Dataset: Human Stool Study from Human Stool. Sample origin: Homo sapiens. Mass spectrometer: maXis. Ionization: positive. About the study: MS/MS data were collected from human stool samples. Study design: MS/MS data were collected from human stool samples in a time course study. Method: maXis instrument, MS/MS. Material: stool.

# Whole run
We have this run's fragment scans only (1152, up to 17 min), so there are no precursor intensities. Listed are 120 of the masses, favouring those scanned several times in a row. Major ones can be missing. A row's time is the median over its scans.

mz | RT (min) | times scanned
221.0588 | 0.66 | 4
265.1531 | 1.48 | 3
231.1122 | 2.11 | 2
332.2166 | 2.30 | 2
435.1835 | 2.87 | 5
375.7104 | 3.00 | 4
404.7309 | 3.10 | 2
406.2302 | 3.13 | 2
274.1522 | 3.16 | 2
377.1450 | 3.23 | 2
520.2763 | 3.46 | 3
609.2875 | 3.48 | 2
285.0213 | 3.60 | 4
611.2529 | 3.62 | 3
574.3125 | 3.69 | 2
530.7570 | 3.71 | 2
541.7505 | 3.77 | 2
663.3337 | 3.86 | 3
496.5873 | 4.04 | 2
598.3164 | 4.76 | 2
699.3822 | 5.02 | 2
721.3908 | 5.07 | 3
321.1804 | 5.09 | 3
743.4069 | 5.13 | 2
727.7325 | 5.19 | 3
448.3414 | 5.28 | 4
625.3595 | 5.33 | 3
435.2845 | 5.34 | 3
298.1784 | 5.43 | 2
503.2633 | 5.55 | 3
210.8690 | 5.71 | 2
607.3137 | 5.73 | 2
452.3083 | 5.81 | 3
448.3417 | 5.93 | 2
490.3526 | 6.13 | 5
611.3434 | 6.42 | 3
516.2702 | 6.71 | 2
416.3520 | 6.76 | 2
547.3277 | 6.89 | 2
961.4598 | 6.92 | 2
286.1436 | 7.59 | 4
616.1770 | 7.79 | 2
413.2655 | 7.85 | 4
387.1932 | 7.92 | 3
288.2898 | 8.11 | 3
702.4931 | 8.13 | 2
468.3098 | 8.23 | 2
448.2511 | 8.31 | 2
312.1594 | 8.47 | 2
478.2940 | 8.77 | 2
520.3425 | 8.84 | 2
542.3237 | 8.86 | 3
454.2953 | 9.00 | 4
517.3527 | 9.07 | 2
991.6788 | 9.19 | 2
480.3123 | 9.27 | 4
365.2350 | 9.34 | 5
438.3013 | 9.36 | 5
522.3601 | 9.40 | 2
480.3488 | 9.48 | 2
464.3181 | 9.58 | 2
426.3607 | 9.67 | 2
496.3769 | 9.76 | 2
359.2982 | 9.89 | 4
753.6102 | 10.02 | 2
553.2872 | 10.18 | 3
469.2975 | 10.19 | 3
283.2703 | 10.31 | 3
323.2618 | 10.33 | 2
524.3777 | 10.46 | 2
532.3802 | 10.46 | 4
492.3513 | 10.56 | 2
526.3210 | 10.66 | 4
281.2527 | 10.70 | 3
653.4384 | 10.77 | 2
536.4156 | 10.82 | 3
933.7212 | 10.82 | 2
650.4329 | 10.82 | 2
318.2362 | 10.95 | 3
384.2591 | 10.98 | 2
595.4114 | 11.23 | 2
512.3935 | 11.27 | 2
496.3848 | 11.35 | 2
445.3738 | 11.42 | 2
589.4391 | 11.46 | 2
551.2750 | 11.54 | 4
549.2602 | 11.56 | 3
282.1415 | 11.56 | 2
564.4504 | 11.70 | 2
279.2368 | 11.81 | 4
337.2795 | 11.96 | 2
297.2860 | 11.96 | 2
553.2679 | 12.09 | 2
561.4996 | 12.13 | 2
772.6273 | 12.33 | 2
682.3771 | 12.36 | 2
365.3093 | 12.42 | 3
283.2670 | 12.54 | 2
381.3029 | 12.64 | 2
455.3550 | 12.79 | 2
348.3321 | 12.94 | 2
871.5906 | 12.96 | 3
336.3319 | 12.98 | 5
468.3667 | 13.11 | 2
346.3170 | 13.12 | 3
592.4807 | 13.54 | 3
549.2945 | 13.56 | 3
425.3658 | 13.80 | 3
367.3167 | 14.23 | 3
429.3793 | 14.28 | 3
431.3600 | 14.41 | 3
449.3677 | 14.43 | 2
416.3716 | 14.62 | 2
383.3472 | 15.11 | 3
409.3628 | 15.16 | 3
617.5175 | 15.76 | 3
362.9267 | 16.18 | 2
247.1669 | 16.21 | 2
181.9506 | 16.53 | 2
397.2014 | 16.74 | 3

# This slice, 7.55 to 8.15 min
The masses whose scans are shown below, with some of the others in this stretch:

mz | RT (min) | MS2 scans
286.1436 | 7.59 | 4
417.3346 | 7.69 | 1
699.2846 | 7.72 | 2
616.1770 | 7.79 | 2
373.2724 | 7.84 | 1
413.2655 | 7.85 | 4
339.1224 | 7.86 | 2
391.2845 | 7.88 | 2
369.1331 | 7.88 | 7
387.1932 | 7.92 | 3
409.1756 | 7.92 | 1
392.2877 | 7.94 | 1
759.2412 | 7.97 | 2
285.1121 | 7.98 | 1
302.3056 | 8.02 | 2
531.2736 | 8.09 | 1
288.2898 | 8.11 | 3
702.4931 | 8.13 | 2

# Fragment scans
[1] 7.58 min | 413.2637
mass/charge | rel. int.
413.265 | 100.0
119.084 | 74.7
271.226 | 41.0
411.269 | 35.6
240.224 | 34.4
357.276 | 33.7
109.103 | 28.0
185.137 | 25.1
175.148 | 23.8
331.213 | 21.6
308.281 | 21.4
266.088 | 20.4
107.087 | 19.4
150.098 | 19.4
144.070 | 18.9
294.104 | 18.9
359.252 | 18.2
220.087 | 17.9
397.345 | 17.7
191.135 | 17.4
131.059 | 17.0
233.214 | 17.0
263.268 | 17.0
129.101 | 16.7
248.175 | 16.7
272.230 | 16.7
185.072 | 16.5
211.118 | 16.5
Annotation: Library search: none. No confident formula. By mass alone: 109.103 C8H13+, 107.087 C8H11+.

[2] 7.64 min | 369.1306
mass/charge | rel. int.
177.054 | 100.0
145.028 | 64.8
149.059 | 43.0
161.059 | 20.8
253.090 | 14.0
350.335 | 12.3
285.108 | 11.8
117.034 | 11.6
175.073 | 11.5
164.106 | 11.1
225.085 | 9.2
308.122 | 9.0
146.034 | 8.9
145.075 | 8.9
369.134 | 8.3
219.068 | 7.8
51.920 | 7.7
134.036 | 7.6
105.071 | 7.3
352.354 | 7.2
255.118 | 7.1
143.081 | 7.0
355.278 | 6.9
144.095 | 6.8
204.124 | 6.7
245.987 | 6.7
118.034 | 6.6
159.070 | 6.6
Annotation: [M+H]+ of C21H20O6; a weak lead is curcumin, COc1cc(C=CC(=O)CC(=O)C=Cc2ccc(O)c(OC)c2)ccc1O or something close to it.
Annotated peaks:
  105.071 C8H9+
  117.034 C8H5O+
  145.028 C9H5O2+
  149.059 C9H9O2+
  161.059 C10H9O2+
  177.054 C10H9O3+ loss of C11H12O3
  219.068 C12H11O4+ loss of C9H10O2
  255.118 C20H15+
  369.134 C21H21O6+ precursor

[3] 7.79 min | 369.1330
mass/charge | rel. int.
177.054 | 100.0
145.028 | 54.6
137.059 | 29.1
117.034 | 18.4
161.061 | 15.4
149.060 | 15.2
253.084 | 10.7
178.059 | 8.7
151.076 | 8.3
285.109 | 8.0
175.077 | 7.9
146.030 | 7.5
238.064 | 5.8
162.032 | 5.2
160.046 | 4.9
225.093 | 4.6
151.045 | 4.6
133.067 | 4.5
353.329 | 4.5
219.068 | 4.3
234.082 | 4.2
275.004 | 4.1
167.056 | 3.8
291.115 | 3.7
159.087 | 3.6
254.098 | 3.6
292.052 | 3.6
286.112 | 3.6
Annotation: Level 3: C21H20O6 | [M+H]+ | curcumin or isomer | COc1cc(C=CC(=O)CC(=O)C=Cc2ccc(O)c(OC)c2)ccc1O The spectrum does not separate it from COc1cc(C=CC(=O)C=C(O)C=Cc2ccc(O)c(OC)c2)ccc1O.
Annotated peaks:
  117.034 C8H5O+
  137.059 C8H9O2+
  145.028 C9H5O2+
  149.060 C9H9O2+
  151.076 C9H11O2+
  161.061 C10H9O2+
  175.077 C11H11O2+ loss of C10H10O4
  177.054 C10H9O3+ loss of C11H12O3
  219.068 C12H11O4+ loss of C9H10O2
  225.093 C15H13O2+ loss of C6H8O4
  253.084 C16H13O3+ loss of C5H8O3

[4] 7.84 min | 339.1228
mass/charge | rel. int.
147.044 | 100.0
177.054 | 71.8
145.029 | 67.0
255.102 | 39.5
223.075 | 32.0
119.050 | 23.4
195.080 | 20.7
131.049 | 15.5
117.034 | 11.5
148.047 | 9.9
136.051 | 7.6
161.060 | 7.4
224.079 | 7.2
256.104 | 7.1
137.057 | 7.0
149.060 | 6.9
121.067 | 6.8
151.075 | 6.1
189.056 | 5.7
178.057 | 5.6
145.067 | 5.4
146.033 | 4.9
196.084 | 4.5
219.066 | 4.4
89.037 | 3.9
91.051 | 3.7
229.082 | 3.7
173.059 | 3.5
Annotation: [M+H]+ of Demethoxycurcumin (C20H18O5); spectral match. COc1cc(C=CC(=O)CC(=O)C=Cc2ccc(O)cc2)ccc1O.
Annotated peaks:
  117.034 C8H5O+
  119.050 C8H7O+ (piece *C=Cc1ccc(O)cc1)
  131.049 C9H7O+
  145.029 C9H5O2+ loss of C11H14O3
  145.067 C10H9O+ loss of C10H10O4
  147.044 C9H7O2+ coumaroyl acylium
  149.060 C9H9O2+ loss of C11H10O3
  151.075 C9H11O2+ loss of C11H8O3
  161.060 C10H9O2+ (piece *CC(=O)C=Cc1ccc(O)cc1)
  177.054 C10H9O3+ feruloyl acylium
  189.056 C11H9O3+ loss of C9H10O2
  195.080 C14H11O+ loss of C6H8O4
  219.066 C12H11O4+ (piece *C(=O)CC(=O)C=Cc1ccc(O)c(OC)c1)
  223.075 C15H11O2+ loss of C5H8O3
  255.102 C16H15O3+ loss of C4H4O2

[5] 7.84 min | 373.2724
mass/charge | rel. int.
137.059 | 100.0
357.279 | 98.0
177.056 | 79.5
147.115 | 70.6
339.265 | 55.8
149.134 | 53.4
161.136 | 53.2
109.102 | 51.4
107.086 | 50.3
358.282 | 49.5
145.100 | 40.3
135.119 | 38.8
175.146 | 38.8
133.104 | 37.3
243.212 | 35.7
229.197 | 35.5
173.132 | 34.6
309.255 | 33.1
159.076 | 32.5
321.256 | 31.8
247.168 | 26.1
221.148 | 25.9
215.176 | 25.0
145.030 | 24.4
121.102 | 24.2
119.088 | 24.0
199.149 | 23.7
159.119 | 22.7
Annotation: Ion formula probably C24H37O3+.

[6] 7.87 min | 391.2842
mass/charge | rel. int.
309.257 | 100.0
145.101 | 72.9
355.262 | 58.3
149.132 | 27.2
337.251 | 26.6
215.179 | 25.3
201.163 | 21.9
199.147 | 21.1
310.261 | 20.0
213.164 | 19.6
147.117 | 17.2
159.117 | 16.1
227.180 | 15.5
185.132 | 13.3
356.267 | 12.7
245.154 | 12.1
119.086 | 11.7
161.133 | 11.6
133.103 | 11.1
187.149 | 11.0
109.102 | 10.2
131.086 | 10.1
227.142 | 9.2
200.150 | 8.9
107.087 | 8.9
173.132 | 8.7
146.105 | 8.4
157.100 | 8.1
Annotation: Putatively 12-Ketolithocholic acid (C24H38O4, [M+H]+): CC(CCC(=O)O)C1CCC2C3CCC4CC(O)CCC4(C)C3CC(=O)C12C.
Annotated peaks:
  107.087 C8H11+
  109.102 C8H13+
  119.086 C9H11+
  131.086 C10H11+
  133.103 C10H13+
  145.101 C11H13+
  147.117 C11H15+
  149.132 C11H17+
  159.117 C12H15+
  161.133 C12H17+
  173.132 C13H17+
  185.132 C14H17+
  187.149 C14H19+
  199.147 C15H19+ loss of C9H20O4
  201.163 C15H21+ loss of C9H18O4
  213.164 C16H21+ loss of C8H18O4
  215.179 C16H23+ loss of C8H16O4
  227.180 C17H23+ loss of C7H16O4
  245.154 C16H21O2+ loss of C8H18O2
  309.257 C23H33+
  337.251 C24H33O+ loss of 3 H2O
  355.262 C24H35O2+ loss of 2 H2O

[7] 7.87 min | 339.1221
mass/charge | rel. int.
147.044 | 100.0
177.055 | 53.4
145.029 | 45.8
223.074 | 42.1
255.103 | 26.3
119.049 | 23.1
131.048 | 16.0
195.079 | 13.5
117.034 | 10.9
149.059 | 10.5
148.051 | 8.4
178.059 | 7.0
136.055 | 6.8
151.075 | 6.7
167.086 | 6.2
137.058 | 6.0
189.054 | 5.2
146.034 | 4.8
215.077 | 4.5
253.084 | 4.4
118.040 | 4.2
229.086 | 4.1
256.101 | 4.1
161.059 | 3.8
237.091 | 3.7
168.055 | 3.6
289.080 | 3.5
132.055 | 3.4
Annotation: Putatively Demethoxycurcumin (C20H18O5, [M+H]+): COc1cc(C=CC(=O)CC(=O)C=Cc2ccc(O)cc2)ccc1O.
Annotated peaks:
  117.034 C8H5O+
  119.049 C8H7O+ (piece *C=Cc1ccc(O)cc1)
  131.048 C9H7O+
  145.029 C9H5O2+ loss of C11H14O3
  147.044 C9H7O2+ coumaroyl acylium
  149.059 C9H9O2+ loss of C11H10O3
  151.075 C9H11O2+ loss of C11H8O3
  161.059 C10H9O2+ (piece *CC(=O)C=Cc1ccc(O)cc1)
  177.055 C10H9O3+ feruloyl acylium
  189.054 C11H9O3+ loss of C9H10O2
  223.074 C15H11O2+ loss of C5H8O3
  229.086 C14H13O3+ loss of C6H6O2
  255.103 C16H15O3+ loss of C4H4O2

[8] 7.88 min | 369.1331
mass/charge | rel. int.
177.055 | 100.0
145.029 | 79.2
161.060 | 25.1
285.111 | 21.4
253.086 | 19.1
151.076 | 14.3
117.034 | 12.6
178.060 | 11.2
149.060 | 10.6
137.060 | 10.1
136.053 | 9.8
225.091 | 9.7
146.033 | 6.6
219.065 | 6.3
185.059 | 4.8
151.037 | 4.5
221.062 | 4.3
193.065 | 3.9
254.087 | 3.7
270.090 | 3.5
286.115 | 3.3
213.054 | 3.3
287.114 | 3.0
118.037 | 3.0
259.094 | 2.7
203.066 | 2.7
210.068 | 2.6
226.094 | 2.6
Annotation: [M+H]+ of curcumin (C21H20O6); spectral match. COc1cc(C=CC(=O)CC(=O)C=Cc2ccc(O)c(OC)c2)ccc1O Alternative with the same formula: COc1ccc(C=CC(=O)CC(=O)C=Cc2cccc(O)c2OC)cc1O.
Annotated peaks:
  117.034 C8H5O+
  137.060 C8H9O2+
  145.029 C9H5O2+
  149.060 C9H9O2+
  151.076 C9H11O2+
  161.060 C10H9O2+
  177.055 C10H9O3+ loss of C11H12O3
  193.065 C14H9O+ loss of C7H12O5
  219.065 C12H11O4+ loss of C9H10O2
  221.062 C15H9O2+ loss of C6H12O4
  225.091 C15H13O2+ loss of C6H8O4
  253.086 C16H13O3+ loss of C5H8O3
  285.111 C17H17O4+ loss of C4H4O2

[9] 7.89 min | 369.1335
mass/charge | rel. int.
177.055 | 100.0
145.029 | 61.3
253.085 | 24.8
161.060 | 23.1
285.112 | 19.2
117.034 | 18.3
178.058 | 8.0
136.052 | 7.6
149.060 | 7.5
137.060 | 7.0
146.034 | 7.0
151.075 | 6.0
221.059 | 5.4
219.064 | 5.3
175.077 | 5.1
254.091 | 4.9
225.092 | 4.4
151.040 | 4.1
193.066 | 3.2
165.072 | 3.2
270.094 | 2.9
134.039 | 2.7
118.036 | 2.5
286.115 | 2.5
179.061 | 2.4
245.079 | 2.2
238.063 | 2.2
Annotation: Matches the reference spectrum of curcumin. Formula C21H20O6, ion [M+H]+, structure COc1cc(C=CC(=O)CC(=O)C=Cc2ccc(O)c(OC)c2)ccc1O. Could also be COc1ccc(C=CC(=O)CC(=O)C=Cc2cccc(O)c2OC)cc1O.
Annotated peaks:
  117.034 C8H5O+
  137.060 C8H9O2+
  145.029 C9H5O2+
  149.060 C9H9O2+
  151.040 C8H7O3+
  151.075 C9H11O2+
  161.060 C10H9O2+
  165.072 C13H9+
  175.077 C11H11O2+ loss of C10H10O4
  177.055 C10H9O3+ loss of C11H12O3
  193.066 C14H9O+ loss of C7H12O5
  219.064 C12H11O4+ loss of C9H10O2
  221.059 C15H9O2+ loss of C6H12O4
  225.092 C15H13O2+ loss of C6H8O4
  253.085 C16H13O3+ loss of C5H8O3
  285.112 C17H17O4+ loss of C4H4O2

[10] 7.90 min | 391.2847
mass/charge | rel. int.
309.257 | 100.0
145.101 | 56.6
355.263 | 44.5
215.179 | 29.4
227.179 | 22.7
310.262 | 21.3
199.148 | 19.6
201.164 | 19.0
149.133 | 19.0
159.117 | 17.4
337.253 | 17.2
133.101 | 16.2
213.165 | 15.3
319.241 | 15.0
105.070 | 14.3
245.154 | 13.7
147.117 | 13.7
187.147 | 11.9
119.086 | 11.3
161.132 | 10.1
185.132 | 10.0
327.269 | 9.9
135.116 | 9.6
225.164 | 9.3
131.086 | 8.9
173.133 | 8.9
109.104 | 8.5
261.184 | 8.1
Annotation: 12-Ketolithocholic acid, C24H38O4, [M+H]+, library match (level 2). SMILES CC(CCC(=O)O)C1CCC2C3CCC4CC(O)CCC4(C)C3CC(=O)C12C.
Annotated peaks:
  105.070 C8H9+
  119.086 C9H11+
  131.086 C10H11+
  133.101 C10H13+
  135.116 C10H15+
  145.101 C11H13+
  147.117 C11H15+
  149.133 C11H17+
  159.117 C12H15+
  161.132 C12H17+
  173.133 C13H17+
  185.132 C14H17+
  187.147 C14H19+
  199.148 C15H19+ loss of C9H20O4
  201.164 C15H21+ loss of C9H18O4
  213.165 C16H21+ loss of C8H18O4
  215.179 C16H23+ loss of C8H16O4
  227.179 C17H23+ loss of C7H16O4
  245.154 C16H21O2+ loss of C8H18O2
  309.257 C23H33+
  319.241 C24H31+
  327.269 C23H35O+ loss of CH2O2 + H2O
  337.253 C24H33O+ loss of 3 H2O
  355.263 C24H35O2+ loss of 2 H2O

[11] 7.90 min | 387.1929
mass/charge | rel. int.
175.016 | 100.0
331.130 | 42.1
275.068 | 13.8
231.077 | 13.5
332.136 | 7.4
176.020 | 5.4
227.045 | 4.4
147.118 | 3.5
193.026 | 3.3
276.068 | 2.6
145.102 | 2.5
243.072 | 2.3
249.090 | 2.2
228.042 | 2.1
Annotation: Ion formula probably C19H32O6P+.
Candidates for C19H31O6P [M+H]+, with the chance of each:
  CC(C)(C)c1ccc(OP2(=O)OCC(CO)(CO)CO2)c(C(C)(C)C)c1 (in silico) (0.18)
  other (0.82)
Annotated peaks:
  175.016 C6H8O4P+
  227.045 C10H12O4P+ loss of C9H20O2
  231.077 C10H16O4P+ loss of C9H16O2
  275.068 C11H16O6P+ loss of C8H16
  331.130 C15H24O6P+ loss of C4H8

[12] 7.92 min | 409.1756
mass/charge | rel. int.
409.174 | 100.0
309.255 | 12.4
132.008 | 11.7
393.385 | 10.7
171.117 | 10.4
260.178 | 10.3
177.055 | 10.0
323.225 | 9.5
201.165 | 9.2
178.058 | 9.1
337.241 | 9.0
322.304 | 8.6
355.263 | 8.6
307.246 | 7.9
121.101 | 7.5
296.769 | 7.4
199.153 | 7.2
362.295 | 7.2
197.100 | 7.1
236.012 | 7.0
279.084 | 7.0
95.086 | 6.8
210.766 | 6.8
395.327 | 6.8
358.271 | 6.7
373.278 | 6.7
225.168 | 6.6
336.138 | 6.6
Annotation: Ion formula probably C21H26N2NaO5+. Another ion of the same compound would help confirm this.

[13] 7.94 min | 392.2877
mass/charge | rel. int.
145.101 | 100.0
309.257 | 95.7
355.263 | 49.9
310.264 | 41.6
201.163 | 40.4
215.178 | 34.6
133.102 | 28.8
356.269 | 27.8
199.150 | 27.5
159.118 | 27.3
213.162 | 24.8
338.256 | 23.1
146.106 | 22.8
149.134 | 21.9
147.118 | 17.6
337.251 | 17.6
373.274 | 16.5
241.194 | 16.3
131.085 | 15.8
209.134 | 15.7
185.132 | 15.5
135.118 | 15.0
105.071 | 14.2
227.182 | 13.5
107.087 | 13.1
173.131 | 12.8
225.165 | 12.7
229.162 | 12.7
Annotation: [M+H]+ of C24H38O4; a weak lead is 12-Ketolithocholic acid, CC(CCC(=O)O)C1CCC2C3CCC4CC(O)CCC4(C)C3CC(=O)C12C or something close to it. What was isolated is the M+1 isotope of that ion.

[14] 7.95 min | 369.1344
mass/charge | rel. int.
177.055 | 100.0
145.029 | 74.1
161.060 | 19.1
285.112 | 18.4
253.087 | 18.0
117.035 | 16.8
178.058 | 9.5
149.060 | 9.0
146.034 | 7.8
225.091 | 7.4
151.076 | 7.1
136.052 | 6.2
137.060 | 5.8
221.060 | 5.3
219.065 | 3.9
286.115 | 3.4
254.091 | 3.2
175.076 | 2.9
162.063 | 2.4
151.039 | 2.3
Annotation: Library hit: curcumin; C21H20O6; [M+H]+; COc1cc(C=CC(=O)CC(=O)C=Cc2ccc(O)c(OC)c2)ccc1O. Ambiguous: COc1cc(C=CC(=O)C=C(O)C=Cc2ccc(O)c(OC)c2)ccc1O fits too.
Annotated peaks:
  117.035 C8H5O+
  137.060 C8H9O2+
  145.029 C9H5O2+
  149.060 C9H9O2+
  151.039 C8H7O3+
  151.076 C9H11O2+
  161.060 C10H9O2+
  175.076 C11H11O2+ loss of C10H10O4
  177.055 C10H9O3+ loss of C11H12O3
  219.065 C12H11O4+ loss of C9H10O2
  221.060 C15H9O2+ loss of C6H12O4
  225.091 C15H13O2+ loss of C6H8O4
  253.087 C16H13O3+ loss of C5H8O3
  285.112 C17H17O4+ loss of C4H4O2

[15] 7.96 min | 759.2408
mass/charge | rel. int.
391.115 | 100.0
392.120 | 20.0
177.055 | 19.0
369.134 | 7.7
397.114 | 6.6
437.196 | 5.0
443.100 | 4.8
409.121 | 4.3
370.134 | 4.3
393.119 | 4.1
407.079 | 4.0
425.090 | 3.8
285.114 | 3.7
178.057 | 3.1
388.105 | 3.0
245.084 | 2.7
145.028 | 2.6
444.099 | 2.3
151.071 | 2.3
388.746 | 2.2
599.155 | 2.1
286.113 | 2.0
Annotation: Composition C42H40NaO12+; not identified further.

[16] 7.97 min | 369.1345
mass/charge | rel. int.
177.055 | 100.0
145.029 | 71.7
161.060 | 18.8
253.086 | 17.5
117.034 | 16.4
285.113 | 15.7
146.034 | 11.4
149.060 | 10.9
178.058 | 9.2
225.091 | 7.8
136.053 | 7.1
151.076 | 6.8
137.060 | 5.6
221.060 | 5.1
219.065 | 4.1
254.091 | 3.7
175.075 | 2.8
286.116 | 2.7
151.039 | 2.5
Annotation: Neutral formula C21H20O6 ([M+H]+); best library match curcumin, SMILES COc1cc(C=CC(=O)CC(=O)C=Cc2ccc(O)c(OC)c2)ccc1O. The isomer COc1cc(C=CC(=O)C=C(O)C=Cc2ccc(O)c(OC)c2)ccc1O fits about as well.
Annotated peaks:
  117.034 C8H5O+
  137.060 C8H9O2+
  145.029 C9H5O2+
  149.060 C9H9O2+
  151.039 C8H7O3+
  151.076 C9H11O2+
  161.060 C10H9O2+
  175.075 C11H11O2+ loss of C10H10O4
  177.055 C10H9O3+ loss of C11H12O3
  219.065 C12H11O4+ loss of C9H10O2
  221.060 C15H9O2+ loss of C6H12O4
  225.091 C15H13O2+ loss of C6H8O4
  253.086 C16H13O3+ loss of C5H8O3
  285.113 C17H17O4+ loss of C4H4O2

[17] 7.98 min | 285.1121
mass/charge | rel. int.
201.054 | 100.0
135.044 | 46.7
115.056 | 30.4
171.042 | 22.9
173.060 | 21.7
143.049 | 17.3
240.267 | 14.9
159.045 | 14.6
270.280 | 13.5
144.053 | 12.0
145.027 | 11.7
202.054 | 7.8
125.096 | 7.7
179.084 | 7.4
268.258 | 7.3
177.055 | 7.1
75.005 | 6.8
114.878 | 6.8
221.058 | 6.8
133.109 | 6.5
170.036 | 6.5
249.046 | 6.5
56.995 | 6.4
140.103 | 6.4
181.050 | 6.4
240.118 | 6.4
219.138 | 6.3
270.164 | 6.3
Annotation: Ion formula probably C17H17O4+.
Annotated peaks:
  56.995 C2HO2+
  115.056 C9H7+ loss of C8H10O4
  135.044 C8H7O2+ loss of C9H10O2
  143.049 C10H7O+ loss of C7H10O3
  159.045 C10H7O2+ loss of C7H10O2
  173.060 C11H9O2+ loss of C6H8O2
  177.055 C10H9O3+ loss of C7H8O
  181.050 C9H9O4+ loss of C8H8
  201.054 C12H9O3+ loss of C5H8O
  221.058 C15H9O2+

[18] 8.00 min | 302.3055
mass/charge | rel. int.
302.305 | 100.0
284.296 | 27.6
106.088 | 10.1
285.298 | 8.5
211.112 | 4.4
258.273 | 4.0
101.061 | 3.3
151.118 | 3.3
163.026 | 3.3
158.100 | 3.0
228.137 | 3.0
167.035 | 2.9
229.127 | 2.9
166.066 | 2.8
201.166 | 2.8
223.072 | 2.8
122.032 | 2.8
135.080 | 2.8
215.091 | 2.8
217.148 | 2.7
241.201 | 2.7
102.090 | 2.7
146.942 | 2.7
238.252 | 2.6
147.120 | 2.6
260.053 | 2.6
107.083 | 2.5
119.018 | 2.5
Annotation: Composition C18H40NO2+; not identified further.

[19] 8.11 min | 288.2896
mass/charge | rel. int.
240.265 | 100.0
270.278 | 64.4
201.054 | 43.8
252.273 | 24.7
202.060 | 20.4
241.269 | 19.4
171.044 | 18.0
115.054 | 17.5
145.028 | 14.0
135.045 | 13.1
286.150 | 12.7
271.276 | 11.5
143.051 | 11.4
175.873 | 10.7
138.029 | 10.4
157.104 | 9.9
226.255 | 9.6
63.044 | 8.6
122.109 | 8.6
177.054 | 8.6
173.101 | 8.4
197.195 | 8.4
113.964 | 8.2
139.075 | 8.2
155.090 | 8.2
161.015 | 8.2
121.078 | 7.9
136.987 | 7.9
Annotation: Ion formula probably C17H38NO2+. A better scan would help confirm this. Some main peaks are unassigned, so the spectrum may be mixed.

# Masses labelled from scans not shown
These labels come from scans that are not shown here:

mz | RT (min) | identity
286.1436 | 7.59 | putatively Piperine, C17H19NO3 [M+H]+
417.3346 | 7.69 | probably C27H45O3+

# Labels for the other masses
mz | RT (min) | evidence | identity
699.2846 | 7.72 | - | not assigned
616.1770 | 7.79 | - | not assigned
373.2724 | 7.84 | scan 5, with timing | probably [M+H-H2O]+ of the molecule that gives 391.2845 (putatively 12-Ketolithocholic acid)
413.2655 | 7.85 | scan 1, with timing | probably [M+Na]+ of the molecule that gives 391.2845 (putatively 12-Ketolithocholic acid)
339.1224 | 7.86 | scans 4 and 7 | putatively Demethoxycurcumin, C20H18O5 [M+H]+
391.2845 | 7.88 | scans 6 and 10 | putatively 12-Ketolithocholic acid, C24H38O4 [M+H]+
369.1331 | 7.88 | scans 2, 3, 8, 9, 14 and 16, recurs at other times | putatively curcumin or an isomer, C21H20O6 [M+H]+ (perhaps background, or a peak's tail)
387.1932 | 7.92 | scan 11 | tentatively C19H32O6P+
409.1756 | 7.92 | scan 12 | tentatively C21H26N2NaO5+
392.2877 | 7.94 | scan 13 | perhaps an isotope peak of C24H39O4+
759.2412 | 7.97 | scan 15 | C42H40NaO12+
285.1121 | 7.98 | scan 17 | tentatively C17H17O4+
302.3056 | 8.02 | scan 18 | probably C18H40NO2+
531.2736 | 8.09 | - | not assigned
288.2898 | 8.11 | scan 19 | tentatively C17H38NO2+ (the spectrum may be mixed)
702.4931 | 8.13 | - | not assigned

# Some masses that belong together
- At 7.88 min, 3 masses probably come from one molecule, putatively 12-Ketolithocholic acid (C24H38O4): 391.2845 [M+H]+, 413.2655 [M+Na]+ and 373.2724 [M+H-H2O]+.